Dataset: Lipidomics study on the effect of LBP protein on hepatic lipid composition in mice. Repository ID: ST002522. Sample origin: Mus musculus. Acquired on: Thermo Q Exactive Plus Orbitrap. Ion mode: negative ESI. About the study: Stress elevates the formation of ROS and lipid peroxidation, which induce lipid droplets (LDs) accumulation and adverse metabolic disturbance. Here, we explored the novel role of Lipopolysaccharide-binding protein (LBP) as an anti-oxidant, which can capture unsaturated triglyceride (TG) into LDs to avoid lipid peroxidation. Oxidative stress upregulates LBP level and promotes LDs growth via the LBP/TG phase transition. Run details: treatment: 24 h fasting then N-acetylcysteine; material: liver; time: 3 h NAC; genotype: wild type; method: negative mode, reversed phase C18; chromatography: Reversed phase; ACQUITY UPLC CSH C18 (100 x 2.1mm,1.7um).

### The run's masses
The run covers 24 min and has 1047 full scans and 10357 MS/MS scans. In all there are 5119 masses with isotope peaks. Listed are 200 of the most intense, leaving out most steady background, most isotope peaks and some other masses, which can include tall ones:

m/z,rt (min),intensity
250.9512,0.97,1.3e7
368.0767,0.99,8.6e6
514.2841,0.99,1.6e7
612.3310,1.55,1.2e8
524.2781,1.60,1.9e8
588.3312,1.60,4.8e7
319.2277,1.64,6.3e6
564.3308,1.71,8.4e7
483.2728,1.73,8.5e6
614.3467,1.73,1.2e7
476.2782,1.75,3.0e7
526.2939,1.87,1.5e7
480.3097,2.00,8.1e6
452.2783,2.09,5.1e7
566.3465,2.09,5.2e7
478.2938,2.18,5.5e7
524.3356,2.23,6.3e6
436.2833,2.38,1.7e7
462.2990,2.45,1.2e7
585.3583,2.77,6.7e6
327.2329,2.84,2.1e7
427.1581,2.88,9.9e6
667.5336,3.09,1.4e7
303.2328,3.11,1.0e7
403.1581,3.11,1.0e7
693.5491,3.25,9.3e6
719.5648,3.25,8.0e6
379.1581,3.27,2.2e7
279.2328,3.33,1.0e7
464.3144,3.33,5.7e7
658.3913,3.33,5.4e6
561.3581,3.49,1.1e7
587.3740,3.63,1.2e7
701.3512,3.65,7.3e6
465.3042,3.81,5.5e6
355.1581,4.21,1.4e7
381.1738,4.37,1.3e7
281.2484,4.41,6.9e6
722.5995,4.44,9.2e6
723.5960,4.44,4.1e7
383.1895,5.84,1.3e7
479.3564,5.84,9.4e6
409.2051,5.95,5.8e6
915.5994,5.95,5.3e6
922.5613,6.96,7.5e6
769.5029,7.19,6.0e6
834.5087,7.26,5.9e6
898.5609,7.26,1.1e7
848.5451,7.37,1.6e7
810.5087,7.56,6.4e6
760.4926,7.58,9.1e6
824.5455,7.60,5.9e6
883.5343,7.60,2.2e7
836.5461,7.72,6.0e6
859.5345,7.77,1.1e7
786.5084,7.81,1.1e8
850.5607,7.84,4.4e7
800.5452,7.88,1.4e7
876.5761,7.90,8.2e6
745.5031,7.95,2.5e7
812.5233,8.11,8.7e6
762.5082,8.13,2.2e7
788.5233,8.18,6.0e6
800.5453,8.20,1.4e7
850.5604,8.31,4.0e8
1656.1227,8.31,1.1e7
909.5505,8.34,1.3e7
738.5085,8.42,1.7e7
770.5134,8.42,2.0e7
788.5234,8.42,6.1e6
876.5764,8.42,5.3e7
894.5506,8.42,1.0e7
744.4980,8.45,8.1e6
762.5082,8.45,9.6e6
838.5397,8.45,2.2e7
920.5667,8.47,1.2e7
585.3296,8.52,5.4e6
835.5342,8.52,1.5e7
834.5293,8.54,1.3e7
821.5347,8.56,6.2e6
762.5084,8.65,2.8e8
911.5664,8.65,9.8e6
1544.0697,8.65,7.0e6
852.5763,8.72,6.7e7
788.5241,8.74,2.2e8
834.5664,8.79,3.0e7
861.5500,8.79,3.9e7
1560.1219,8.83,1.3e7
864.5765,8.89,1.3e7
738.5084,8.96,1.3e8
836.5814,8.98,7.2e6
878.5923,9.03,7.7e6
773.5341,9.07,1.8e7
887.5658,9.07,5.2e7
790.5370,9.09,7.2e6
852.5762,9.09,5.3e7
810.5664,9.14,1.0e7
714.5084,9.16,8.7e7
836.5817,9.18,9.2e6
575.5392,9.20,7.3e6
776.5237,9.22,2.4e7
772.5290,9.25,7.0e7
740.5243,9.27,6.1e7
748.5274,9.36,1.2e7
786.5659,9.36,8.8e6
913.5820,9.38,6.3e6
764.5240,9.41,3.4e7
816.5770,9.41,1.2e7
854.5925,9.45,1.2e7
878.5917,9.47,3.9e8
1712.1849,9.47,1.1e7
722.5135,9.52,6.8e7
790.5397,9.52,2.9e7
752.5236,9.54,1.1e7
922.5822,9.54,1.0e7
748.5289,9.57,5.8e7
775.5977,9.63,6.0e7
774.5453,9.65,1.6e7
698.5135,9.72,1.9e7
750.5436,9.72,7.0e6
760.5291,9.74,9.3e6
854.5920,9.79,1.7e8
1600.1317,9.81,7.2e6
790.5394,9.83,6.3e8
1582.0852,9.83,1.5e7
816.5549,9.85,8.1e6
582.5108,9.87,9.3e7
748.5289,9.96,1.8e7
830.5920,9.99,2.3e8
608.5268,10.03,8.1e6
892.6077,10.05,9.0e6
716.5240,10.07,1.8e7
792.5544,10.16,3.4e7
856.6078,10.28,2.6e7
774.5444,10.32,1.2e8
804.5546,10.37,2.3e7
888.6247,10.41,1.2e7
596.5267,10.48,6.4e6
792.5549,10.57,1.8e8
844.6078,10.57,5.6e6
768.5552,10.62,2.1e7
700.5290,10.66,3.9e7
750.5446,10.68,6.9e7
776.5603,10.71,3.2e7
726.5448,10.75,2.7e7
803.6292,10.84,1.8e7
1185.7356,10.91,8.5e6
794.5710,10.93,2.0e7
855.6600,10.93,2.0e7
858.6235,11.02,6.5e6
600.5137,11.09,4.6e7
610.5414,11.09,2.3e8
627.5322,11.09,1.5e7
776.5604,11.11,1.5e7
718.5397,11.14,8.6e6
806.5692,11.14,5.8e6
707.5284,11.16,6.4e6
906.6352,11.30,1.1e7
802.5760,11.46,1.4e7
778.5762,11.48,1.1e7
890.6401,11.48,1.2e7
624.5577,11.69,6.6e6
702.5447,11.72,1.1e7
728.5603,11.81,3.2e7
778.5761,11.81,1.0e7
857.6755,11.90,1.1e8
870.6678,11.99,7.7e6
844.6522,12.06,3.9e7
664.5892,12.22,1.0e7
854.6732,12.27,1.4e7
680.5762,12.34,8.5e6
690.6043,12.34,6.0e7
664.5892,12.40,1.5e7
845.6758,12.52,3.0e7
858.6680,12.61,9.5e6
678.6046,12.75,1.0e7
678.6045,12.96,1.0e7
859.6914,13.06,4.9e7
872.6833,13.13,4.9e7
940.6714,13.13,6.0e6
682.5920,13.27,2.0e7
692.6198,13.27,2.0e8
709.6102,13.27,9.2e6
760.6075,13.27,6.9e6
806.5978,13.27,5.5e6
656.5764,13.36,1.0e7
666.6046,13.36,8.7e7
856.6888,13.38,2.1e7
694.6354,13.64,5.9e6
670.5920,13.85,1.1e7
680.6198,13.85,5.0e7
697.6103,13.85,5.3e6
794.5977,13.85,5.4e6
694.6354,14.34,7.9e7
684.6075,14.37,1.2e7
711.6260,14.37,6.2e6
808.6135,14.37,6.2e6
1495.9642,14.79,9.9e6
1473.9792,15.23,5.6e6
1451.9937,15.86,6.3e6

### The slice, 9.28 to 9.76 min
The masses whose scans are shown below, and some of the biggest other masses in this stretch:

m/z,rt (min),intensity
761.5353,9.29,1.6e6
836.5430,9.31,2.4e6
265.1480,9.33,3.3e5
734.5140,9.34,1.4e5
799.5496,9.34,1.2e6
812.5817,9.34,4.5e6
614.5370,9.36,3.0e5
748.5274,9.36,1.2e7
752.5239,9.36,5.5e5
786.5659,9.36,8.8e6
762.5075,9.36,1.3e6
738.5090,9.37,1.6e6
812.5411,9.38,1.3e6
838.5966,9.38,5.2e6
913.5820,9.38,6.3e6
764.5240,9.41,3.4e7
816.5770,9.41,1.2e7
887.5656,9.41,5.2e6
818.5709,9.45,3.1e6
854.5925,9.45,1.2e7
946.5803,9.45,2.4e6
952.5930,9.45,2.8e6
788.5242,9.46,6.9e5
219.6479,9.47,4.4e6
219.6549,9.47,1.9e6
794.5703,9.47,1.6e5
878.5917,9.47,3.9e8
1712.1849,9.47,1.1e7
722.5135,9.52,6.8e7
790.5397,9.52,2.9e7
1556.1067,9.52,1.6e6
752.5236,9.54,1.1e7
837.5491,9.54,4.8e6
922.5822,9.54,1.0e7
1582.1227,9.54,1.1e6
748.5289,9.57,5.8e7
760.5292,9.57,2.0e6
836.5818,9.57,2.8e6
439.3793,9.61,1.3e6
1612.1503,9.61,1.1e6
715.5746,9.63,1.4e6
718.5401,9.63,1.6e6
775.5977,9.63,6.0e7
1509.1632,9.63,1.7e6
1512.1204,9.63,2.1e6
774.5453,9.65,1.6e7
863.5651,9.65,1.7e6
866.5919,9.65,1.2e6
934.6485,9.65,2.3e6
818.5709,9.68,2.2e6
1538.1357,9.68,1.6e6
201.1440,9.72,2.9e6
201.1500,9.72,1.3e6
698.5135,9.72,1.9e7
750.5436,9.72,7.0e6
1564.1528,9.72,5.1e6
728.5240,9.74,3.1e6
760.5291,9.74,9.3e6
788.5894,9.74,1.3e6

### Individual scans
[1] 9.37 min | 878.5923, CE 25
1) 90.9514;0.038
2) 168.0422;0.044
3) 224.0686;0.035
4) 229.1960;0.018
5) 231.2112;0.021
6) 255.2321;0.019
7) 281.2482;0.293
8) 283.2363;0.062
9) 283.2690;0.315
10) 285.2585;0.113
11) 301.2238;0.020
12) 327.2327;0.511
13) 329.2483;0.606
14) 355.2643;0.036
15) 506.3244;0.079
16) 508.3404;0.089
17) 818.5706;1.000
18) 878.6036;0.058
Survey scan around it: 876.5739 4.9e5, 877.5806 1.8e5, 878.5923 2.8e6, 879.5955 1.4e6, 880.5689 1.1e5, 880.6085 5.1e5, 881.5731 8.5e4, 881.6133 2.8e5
[M+HCOO]- of PC 18:1_22:5, C48H84NO8P (rule-based lipid annotation).
Peak formulas, by exact mass: m/z 168.0422 C4H11NO4P-; m/z 281.2482 C18H33O2-; m/z 285.2585 C21H33-; m/z 327.2327 C22H31O2-; m/z 329.2483 C22H33O2-; m/z 506.3244 C25H49NO7P-; m/z 508.3404 C25H51NO7P-; m/z 818.5706 C47H81NO8P- (C2H4O2 lost)

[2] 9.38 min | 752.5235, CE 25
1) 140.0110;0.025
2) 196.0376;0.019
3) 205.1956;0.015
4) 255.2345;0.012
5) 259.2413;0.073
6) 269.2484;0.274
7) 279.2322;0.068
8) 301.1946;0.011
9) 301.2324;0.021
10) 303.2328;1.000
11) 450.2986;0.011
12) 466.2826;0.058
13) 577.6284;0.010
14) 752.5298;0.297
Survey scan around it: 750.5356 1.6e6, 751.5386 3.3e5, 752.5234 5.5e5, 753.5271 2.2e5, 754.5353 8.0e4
The fragments point to phosphatidylethanolamine: PE 17:0_20:4, C42H76NO8P, [M-H]-. Chain lengths come from the fragments; sn-positions and double-bond positions are open.
Peak formulas, by exact mass: m/z 269.2484 C17H33O2-; m/z 279.2322 C18H31O2-; m/z 303.2328 C20H31O2-; m/z 752.5298 C42H75NO8P- (precursor)

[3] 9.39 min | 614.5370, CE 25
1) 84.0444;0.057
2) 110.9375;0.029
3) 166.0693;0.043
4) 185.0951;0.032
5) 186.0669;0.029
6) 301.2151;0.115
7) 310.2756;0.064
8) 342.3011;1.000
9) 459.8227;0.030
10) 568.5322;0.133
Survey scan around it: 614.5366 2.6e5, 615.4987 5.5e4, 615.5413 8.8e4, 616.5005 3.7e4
Ion formula C36H72NO6-; adduct and structure open. Likely class: Sphingolipids.
Peak formulas, by exact mass: m/z 84.0444 C4H6NO-; m/z 310.2756 C19H36NO2-; m/z 342.3011 C20H40NO3-; m/z 568.5322 C35H70NO4- (CH2O2 lost)

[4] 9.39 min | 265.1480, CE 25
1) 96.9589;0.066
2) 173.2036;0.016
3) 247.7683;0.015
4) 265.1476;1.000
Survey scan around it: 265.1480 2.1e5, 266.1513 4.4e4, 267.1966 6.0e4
Tentative composition C12H25O4S-.

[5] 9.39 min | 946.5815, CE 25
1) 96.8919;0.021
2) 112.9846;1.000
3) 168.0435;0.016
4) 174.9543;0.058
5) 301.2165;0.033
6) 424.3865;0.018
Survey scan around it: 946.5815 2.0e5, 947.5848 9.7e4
Appears at about the same time as scan 1, and together they fit one molecule, C48H84NO8P, as [M+HCOO]- there and [M+HCOO+HCOONa]- here. So this ion is probably C50H86NNaO12P-.
Peak formulas, by exact mass: m/z 112.9846 C2H2NaO4-

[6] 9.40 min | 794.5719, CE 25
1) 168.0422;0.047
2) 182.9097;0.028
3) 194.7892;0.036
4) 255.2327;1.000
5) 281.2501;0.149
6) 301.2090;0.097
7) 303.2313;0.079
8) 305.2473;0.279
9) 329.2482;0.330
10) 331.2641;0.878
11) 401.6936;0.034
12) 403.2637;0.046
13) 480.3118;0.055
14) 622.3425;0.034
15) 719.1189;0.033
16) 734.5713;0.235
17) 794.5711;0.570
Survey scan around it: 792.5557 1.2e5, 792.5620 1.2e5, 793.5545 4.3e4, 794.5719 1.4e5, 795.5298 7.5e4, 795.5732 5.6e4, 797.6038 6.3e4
Ion C45H81NO8P-, likely [M-H]- of C45H82NO8P; structure open. Likely class: Glycerophospholipids.
Possible structures for C45H82NO8P [M-H]- (probability): PE-NMe2(22:4(7Z,10Z,13Z,16Z)/16:0), CCCCCC=CCC=CCC=CCC=CCCCCCC(=O)OCC(COP(=O)(O)OCCN(C)C)OC(=O)CCCCCCCCCCCCCCC 0.14; PE-NMe2(16:0/22:4(7Z,10Z,13Z,16Z)), CCCCCC=CCC=CCC=CCC=CCCCCCC(=O)OC(COC(=O)CCCCCCCCCCCCCCC)COP(=O)(O)OCCN(C)C 0.14; PE-NMe2(18:1(11Z)/20:3(8Z,11Z,14Z)), CCCCCC=CCC=CCC=CCCCCCCC(=O)OC(COC(=O)CCCCCCCCCC=CCCCCCC)COP(=O)(O)OCCN(C)C 0.04; PE-NMe2(20:3(8Z,11Z,14Z)/18:1(9Z)), CCCCCC=CCC=CCC=CCCCCCCC(=O)OCC(COP(=O)(O)OCCN(C)C)OC(=O)CCCCCCCC=CCCCCCCCC 0.04; not listed 0.64
Peak formulas, by exact mass: m/z 168.0422 C4H11NO4P-; m/z 255.2327 C16H31O2-; m/z 329.2482 C22H33O2-; m/z 331.2641 C22H35O2-; m/z 403.2637 C28H35O2-; m/z 794.5711 C45H81NO8P- (precursor)

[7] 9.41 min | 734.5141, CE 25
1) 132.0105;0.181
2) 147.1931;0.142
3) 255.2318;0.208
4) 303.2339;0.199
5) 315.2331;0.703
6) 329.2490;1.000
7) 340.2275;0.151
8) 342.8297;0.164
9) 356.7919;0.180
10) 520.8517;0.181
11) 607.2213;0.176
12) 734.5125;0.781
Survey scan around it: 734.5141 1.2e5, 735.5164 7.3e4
Tentative composition C42H73NO7P-. This ion alone may not settle the call.
Peak formulas, by exact mass: m/z 255.2318 C16H31O2-; m/z 315.2331 C21H31O2-; m/z 329.2490 C22H33O2-; m/z 340.2275 C22H30NO2-; m/z 734.5125 C42H73NO7P- (precursor)

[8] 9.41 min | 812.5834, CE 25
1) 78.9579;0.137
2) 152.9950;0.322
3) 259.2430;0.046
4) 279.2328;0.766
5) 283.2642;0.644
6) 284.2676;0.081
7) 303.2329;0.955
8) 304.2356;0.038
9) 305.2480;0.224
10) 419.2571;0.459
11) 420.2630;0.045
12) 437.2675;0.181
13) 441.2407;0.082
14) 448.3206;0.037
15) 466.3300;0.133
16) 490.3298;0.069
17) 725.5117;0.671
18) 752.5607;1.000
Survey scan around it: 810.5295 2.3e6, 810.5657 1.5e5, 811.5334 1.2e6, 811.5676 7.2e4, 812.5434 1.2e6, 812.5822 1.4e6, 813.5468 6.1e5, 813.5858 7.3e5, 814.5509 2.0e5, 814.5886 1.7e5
Ion C45H83NO9P-, likely [M+HCOO]- of C44H82NO7P; structure open. Likely class: Glycerophospholipids.
Peak formulas, by exact mass: m/z 152.9950 C3H6O5P-; m/z 259.2430 C19H31-; m/z 279.2328 C18H31O2-; m/z 283.2642 C18H35O2-; m/z 303.2329 C20H31O2-; m/z 305.2480 C20H33O2-; m/z 419.2571 C21H40O6P-; m/z 437.2675 C21H42O7P-; m/z 441.2407 C23H38O6P-; m/z 466.3300 C23H49NO6P-; m/z 490.3298 C25H49NO6P-; m/z 725.5117 C41H74O8P- (C4H9NO lost); m/z 752.5607 C43H79NO7P- (C2H4O2 lost)

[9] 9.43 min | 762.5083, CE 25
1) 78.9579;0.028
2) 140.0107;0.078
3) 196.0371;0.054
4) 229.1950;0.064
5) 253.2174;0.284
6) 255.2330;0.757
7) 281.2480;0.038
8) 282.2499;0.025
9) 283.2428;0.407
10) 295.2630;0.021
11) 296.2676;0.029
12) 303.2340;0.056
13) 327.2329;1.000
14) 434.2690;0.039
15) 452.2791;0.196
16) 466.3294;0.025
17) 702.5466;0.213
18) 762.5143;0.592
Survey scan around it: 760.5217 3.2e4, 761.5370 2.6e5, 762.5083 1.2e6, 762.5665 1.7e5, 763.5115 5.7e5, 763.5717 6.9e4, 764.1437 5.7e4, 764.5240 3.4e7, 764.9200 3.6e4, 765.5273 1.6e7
phosphatidylethanolamine; PE 16:0_22:6; C43H74NO8P; [M-H]-.
Peak formulas, by exact mass: m/z 196.0371 C5H11NO5P-; m/z 229.1950 C17H25-; m/z 253.2174 C16H29O2-; m/z 255.2330 C16H31O2-; m/z 283.2428 C21H31-; m/z 327.2329 C22H31O2-; m/z 762.5143 C43H73NO8P- (precursor)

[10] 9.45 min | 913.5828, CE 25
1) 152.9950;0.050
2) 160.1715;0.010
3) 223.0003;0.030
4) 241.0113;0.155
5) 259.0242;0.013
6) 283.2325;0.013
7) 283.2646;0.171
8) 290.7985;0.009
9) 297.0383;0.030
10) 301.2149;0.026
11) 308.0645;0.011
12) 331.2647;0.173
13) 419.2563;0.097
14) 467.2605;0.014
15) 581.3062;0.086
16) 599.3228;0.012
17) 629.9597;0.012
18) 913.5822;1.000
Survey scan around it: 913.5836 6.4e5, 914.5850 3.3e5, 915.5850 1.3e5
phosphatidylinositol; PI 18:0_22:4; C49H87O13P; [M-H]-.
Peak formulas, by exact mass: m/z 152.9950 C3H6O5P-; m/z 223.0003 C6H8O7P-; m/z 241.0113 C6H10O8P-; m/z 259.0242 C13H7O6-; m/z 283.2646 C18H35O2-; m/z 297.0383 C9H14O9P-; m/z 331.2647 C22H35O2-; m/z 419.2563 C21H40O6P-; m/z 913.5822 C49H86O13P- (precursor)

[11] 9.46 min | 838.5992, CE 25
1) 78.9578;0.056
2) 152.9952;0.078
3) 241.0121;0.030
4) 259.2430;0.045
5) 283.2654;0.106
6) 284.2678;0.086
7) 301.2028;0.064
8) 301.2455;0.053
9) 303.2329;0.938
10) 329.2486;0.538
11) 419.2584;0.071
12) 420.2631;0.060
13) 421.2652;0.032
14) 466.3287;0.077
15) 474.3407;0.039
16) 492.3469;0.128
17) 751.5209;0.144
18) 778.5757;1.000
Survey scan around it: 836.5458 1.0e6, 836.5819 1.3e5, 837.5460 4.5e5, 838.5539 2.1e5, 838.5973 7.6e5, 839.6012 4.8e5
Ion C47H85NO9P-, likely [M+HCOO]- of C46H84NO7P; structure open. Likely class: Glycerophospholipids.
Peak formulas, by exact mass: m/z 152.9952 C3H6O5P-; m/z 259.2430 C19H31-; m/z 303.2329 C20H31O2-; m/z 329.2486 C22H33O2-; m/z 419.2584 C28H35O3-; m/z 466.3287 C23H49NO6P-; m/z 492.3469 C25H51NO6P-; m/z 778.5757 C45H81NO7P- (C2H4O2 lost)

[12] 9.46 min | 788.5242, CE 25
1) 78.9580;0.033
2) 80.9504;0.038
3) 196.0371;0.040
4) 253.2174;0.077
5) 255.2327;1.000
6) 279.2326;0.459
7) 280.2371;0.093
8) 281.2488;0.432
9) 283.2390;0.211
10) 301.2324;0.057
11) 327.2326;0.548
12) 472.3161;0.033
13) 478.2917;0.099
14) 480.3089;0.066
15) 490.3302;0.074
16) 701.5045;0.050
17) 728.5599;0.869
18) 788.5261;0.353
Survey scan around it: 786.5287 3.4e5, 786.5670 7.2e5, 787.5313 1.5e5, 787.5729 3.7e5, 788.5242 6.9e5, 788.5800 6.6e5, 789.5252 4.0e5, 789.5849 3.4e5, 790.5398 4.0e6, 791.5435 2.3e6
Lipid: PE 18:1_22:6 (C45H76NO8P, [M-H]-). Double-bond positions are not determined.
Peak formulas, by exact mass: m/z 196.0371 C5H11NO5P-; m/z 253.2174 C16H29O2-; m/z 255.2327 C16H31O2-; m/z 279.2326 C18H31O2-; m/z 281.2488 C18H33O2-; m/z 327.2326 C22H31O2-; m/z 480.3089 C23H47NO7P-; m/z 490.3302 C25H49NO6P-; m/z 788.5261 C45H75NO8P- (precursor)

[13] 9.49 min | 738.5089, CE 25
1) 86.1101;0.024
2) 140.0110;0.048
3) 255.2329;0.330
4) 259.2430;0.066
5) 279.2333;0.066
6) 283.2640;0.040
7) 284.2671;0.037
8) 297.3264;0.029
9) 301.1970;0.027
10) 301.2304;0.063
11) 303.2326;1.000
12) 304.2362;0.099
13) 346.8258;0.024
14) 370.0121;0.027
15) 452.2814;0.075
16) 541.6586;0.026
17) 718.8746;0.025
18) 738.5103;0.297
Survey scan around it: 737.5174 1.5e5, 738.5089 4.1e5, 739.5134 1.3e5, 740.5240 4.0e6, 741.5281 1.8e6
PE 16:0_20:4, C41H74NO8P, [M-H]-; phosphatidylethanolamine by its class-specific fragments.
Peak formulas, by exact mass: m/z 140.0110 C2H7NO4P-; m/z 255.2329 C16H31O2-; m/z 259.2430 C19H31-; m/z 279.2333 C18H31O2-; m/z 283.2640 C18H35O2-; m/z 303.2326 C20H31O2-; m/z 738.5103 C41H73NO8P- (precursor)

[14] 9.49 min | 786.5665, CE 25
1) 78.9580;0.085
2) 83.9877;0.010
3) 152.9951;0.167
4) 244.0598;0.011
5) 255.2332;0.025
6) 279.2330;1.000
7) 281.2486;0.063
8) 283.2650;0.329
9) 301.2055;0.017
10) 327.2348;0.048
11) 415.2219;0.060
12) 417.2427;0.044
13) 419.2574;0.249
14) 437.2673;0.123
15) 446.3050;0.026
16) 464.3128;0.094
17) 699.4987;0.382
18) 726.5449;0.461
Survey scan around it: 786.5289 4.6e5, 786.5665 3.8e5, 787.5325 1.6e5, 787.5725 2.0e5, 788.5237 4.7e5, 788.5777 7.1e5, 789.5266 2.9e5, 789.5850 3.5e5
Tentative composition C43H81NO9P-. The spectrum may be mixed.
Peak formulas, by exact mass: m/z 152.9951 C3H6O5P-; m/z 279.2330 C18H31O2-; m/z 281.2486 C18H33O2-; m/z 417.2427 C28H33O3-; m/z 419.2574 C21H40O6P-; m/z 437.2673 C21H42O7P-; m/z 699.4987 C42H70NO5P-•; m/z 726.5449 C41H77NO7P- (C2H4O2 lost)

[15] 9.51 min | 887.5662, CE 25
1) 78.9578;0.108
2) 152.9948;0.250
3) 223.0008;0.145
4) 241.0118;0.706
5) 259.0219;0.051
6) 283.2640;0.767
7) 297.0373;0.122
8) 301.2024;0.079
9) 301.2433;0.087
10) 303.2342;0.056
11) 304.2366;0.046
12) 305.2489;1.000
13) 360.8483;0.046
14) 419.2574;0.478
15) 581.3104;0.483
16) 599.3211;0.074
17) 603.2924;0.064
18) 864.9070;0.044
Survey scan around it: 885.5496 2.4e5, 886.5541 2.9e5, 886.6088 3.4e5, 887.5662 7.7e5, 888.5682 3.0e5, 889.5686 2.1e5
PI 18:0_20:3, C47H85O13P, [M-H]-; phosphatidylinositol by its class-specific fragments.
Peak formulas, by exact mass: m/z 152.9948 C3H6O5P-; m/z 223.0008 C6H8O7P-; m/z 241.0118 C6H10O8P-; m/z 259.0219 C6H12O9P-; m/z 283.2640 C18H35O2-; m/z 297.0373 C9H14O9P-; m/z 301.2024 C16H29O5-; m/z 305.2489 C20H33O2-; m/z 419.2574 C21H40O6P-; m/z 581.3104 C27H50O11P-; m/z 599.3211 C27H52O12P-; m/z 603.2924 C29H48O11P-

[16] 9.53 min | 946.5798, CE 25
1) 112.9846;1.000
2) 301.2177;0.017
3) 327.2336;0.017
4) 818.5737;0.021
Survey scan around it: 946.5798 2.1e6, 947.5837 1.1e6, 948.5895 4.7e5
Comes out with scan 1, and together they fit one molecule, C48H84NO8P, as [M+HCOO]- there and [M+HCOO+HCOONa]- here. The ion is then C50H86NNaO12P-.
Peak formulas, by exact mass: m/z 112.9846 C2H2NaO4-

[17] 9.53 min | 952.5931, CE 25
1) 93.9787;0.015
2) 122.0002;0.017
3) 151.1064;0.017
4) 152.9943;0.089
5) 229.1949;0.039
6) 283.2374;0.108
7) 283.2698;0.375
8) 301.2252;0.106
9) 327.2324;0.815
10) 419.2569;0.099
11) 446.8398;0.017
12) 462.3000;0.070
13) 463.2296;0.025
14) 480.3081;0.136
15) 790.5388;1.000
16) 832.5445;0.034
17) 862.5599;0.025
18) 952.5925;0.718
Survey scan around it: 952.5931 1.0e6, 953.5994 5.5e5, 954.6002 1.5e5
Tentative composition C51H87NO13P-.
Possible structures for C51H88NO13P [M-H]- (probability): CCC=CCC=CCC=CCC=CCC=CCC=CCCC(=O)OC(COC(=O)CCCCCCCCCCCCCCCCC)COP(=O)(O)OCCNCC1(O)OCC(O)C(O)C1O 0.50; not listed 0.50
Peak formulas, by exact mass: m/z 327.2324 C22H31O2-; m/z 419.2569 C21H40O6P-; m/z 462.3000 C30H40NO3-; m/z 480.3081 C23H47NO7P-; m/z 790.5388 C45H77NO8P-; m/z 952.5925 C51H87NO13P- (precursor)

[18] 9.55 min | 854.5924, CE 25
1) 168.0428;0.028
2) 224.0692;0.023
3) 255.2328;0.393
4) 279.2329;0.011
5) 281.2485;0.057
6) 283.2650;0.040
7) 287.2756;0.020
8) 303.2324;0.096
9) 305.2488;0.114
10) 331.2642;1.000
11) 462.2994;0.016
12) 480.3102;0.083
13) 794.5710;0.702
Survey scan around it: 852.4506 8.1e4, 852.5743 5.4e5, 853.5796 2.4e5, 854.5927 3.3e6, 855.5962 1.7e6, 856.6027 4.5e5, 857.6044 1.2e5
Lipid: PC 16:0_22:4 (C46H84NO8P, [M+HCOO]-).
Peak formulas, by exact mass: m/z 255.2328 C16H31O2-; m/z 281.2485 C18H33O2-; m/z 303.2324 C20H31O2-; m/z 305.2488 C20H33O2-; m/z 331.2642 C22H35O2-; m/z 480.3102 C23H47NO7P-; m/z 794.5710 C45H81NO8P- (C2H4O2 lost)

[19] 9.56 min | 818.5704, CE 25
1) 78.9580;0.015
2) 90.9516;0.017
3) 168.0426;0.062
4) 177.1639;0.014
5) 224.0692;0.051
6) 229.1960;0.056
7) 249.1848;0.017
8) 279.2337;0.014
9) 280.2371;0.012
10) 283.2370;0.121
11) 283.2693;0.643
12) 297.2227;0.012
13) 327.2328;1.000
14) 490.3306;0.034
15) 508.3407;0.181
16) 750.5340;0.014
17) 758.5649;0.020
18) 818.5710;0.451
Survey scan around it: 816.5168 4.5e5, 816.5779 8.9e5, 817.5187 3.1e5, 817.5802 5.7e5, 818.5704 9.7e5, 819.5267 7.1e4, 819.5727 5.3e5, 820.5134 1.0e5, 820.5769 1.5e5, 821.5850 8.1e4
Ion C47H81NO8P-, likely [M-H]- of C47H82NO8P; structure open. Likely class: Glycerophospholipids.
Peak formulas, by exact mass: m/z 168.0426 C4H11NO4P-; m/z 224.0692 C7H15NO5P-; m/z 229.1960 C17H25-; m/z 327.2328 C22H31O2-; m/z 508.3407 C25H51NO7P-; m/z 818.5710 C47H81NO8P- (precursor)

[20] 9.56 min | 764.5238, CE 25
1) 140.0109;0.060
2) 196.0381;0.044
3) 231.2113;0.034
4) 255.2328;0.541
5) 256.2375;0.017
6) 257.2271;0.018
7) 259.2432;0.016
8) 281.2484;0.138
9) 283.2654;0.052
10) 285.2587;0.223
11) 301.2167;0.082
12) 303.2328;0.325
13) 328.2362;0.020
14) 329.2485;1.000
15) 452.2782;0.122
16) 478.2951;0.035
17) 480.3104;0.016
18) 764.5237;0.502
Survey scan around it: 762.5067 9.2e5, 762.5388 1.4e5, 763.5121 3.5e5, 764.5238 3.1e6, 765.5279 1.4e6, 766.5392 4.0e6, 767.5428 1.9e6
Level 3: PE 16:0_22:5 | C43H76NO8P | [M-H]-.
Peak formulas, by exact mass: m/z 140.0109 C2H7NO4P-; m/z 196.0381 C5H11NO5P-; m/z 255.2328 C16H31O2-; m/z 281.2484 C18H33O2-; m/z 285.2587 C21H33-; m/z 301.2167 C20H29O2-; m/z 303.2328 C20H31O2-; m/z 329.2485 C22H33O2-; m/z 452.2782 C21H43NO7P-; m/z 764.5237 C43H75NO8P- (precursor)

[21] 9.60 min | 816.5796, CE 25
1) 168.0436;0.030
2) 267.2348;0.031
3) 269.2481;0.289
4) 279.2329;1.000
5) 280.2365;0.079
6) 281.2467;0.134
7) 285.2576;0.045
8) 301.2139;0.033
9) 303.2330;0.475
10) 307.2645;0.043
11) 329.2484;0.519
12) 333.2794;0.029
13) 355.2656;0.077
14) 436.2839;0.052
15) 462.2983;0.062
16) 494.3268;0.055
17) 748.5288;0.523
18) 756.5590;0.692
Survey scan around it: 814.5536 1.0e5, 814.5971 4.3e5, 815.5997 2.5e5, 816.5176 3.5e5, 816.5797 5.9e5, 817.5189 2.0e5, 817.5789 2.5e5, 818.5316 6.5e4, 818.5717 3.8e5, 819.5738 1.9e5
Ion C44H83NO10P-, likely [M+HCOO]- of C43H82NO8P; structure open. Likely class: Glycerophospholipids.
Peak formulas, by exact mass: m/z 269.2481 C17H33O2-; m/z 279.2329 C18H31O2-; m/z 285.2576 C21H33-; m/z 303.2330 C20H31O2-; m/z 307.2645 C20H35O2-; m/z 329.2484 C22H33O2-; m/z 436.2839 C21H43NO6P-; m/z 462.2983 C23H45NO6P-; m/z 748.5288 C43H75NO7P-

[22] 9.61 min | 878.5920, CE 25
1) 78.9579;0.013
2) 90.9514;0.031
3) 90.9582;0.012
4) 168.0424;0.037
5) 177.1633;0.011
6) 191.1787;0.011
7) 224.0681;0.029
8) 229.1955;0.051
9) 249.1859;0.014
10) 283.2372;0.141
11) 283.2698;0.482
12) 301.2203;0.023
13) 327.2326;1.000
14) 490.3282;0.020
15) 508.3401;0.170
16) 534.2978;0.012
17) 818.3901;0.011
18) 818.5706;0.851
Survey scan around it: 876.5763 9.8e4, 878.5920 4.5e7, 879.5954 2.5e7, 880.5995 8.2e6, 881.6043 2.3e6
Ion C49H85NO10P-, likely [M+HCOO]- of C48H84NO8P; structure open. Likely class: Glycerophospholipids.
Peak formulas, by exact mass: m/z 229.1955 C17H25-; m/z 327.2326 C22H31O2-; m/z 508.3401 C25H51NO7P-; m/z 818.5706 C47H81NO8P- (C2H4O2 lost)

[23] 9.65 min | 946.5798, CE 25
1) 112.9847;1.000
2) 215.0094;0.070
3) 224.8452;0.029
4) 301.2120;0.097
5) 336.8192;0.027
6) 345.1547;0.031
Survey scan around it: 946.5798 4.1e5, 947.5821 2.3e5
This mass peaks at the same time as that of scan 1, and the two masses fit one molecule, C48H84NO8P, as [M+HCOO]- there and [M+HCOO+HCOONa]- here. So this ion is probably C50H86NNaO12P-.
Peak formulas, by exact mass: m/z 112.9847 C2H2NaO4-; m/z 215.0094 C6H9NaO5P-

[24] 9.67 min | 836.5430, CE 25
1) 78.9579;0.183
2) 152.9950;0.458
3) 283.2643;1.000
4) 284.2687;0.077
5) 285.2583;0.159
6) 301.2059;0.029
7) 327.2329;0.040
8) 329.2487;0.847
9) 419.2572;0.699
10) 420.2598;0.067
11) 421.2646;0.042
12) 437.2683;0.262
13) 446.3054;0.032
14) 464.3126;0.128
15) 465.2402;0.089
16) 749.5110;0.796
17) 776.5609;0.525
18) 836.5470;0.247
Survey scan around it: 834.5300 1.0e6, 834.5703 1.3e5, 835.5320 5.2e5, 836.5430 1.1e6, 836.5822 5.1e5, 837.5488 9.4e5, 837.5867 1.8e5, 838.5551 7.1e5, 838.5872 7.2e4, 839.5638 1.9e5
[M-H]- of PS 18:0_22:5, C46H80NO10P (rule-based lipid annotation).
Peak formulas, by exact mass: m/z 152.9950 C3H6O5P-; m/z 283.2643 C18H35O2-; m/z 285.2583 C21H33-; m/z 329.2487 C22H33O2-; m/z 419.2572 C21H40O6P-; m/z 437.2683 C28H37O4-; m/z 464.3126 C27H44O6-•; m/z 465.2402 C25H38O6P-; m/z 749.5110 C43H74O8P- (C3H5NO2 lost); m/z 836.5470 C46H79NO10P- (precursor)

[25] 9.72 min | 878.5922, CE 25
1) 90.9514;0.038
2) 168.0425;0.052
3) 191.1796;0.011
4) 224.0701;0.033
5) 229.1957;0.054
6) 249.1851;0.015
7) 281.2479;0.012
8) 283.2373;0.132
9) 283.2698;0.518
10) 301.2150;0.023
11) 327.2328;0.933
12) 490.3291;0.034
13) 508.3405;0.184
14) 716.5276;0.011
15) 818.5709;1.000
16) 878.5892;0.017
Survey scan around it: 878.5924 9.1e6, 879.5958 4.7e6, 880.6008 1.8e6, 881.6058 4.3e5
Ion C49H85NO10P-, likely [M+HCOO]- of C48H84NO8P; structure open. Likely class: Glycerophospholipids.
Peak formulas, by exact mass: m/z 168.0425 C4H11NO4P-; m/z 229.1957 C17H25-; m/z 327.2328 C22H31O2-; m/z 508.3405 C25H51NO7P-; m/z 818.5709 C47H81NO8P- (C2H4O2 lost); m/z 878.5892 C49H85NO10P- (precursor)

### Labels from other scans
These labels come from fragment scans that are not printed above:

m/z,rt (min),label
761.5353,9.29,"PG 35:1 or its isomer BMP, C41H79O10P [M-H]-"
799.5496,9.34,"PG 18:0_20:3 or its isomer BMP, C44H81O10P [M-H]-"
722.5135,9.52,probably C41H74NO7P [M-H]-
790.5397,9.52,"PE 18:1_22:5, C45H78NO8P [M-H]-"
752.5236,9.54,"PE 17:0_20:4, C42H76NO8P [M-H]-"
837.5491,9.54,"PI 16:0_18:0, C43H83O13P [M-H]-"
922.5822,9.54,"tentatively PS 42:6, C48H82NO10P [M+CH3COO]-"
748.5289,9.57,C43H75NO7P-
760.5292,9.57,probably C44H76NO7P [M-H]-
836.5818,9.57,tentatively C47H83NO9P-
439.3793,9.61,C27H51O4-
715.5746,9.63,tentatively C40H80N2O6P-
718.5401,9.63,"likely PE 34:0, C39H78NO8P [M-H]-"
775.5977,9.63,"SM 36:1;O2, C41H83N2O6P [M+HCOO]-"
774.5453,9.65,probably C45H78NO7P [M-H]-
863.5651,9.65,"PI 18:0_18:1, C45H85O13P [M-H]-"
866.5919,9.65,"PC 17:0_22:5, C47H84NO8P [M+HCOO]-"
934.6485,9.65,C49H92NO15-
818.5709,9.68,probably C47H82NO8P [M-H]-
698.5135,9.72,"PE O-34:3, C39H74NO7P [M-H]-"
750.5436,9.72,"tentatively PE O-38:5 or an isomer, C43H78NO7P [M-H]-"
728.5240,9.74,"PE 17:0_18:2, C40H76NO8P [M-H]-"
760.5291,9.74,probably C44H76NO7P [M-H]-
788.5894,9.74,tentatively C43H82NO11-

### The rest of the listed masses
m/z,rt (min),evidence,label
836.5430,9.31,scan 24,"PS 18:0_22:5, C46H80NO10P [M-H]-"
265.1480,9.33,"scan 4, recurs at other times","tentatively C12H25O4S- (perhaps background, or a peak's tail)"
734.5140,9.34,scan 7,tentatively C42H73NO7P-
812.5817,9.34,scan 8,probably C44H82NO7P [M+HCOO]-
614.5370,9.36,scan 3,C36H72NO6-
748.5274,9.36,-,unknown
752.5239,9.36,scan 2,"PE 17:0_20:4, C42H76NO8P [M-H]-"
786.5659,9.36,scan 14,tentatively C43H81NO9P- (the spectrum may be mixed)
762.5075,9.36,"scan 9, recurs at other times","PE 16:0_22:6, C43H74NO8P [M-H]- (perhaps background, or a peak's tail)"
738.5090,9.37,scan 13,"PE 16:0_20:4, C41H74NO8P [M-H]-"
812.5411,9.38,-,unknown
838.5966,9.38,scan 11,probably C46H84NO7P [M+HCOO]-
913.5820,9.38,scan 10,"PI 18:0_22:4, C49H87O13P [M-H]-"
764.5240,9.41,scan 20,"PE 16:0_22:5, C43H76NO8P [M-H]-"
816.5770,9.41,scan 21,probably C43H82NO8P [M+HCOO]-
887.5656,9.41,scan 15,"PI 18:0_20:3, C47H85O13P [M-H]-"
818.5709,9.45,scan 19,probably C47H82NO8P [M-H]-
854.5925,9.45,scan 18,"PC 16:0_22:4, C46H84NO8P [M+HCOO]-"
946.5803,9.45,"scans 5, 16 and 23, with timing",probably [M+HCOO+HCOONa]- of the molecule that gives 878.5917 (PC 18:1_22:5)
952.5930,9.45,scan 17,tentatively C51H87NO13P-
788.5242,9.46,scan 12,"PE 18:1_22:6, C45H76NO8P [M-H]-"
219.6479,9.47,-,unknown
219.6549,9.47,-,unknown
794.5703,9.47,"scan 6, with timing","C45H81NO8P-, probably an in-source fragment of the molecule that gives 854.5925 (PC 16:0_22:4)"
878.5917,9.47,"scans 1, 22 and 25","PC 18:1_22:5, C48H84NO8P [M+HCOO]-"
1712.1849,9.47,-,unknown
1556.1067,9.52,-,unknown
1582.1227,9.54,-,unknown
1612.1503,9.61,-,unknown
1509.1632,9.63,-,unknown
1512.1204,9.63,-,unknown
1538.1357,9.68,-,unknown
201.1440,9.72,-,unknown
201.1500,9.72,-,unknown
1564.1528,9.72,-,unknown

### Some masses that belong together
- At 9.45 min, 2 masses probably come from one molecule, PC 16:0_22:4 (C46H84NO8P): 854.5925 [M+HCOO]- and 794.5703 fragment.
- At 9.47 min, 2 masses probably come from one molecule, PC 18:1_22:5 (C48H84NO8P): 878.5917 [M+HCOO]- and 946.5803 [M+HCOO+HCOONa]-.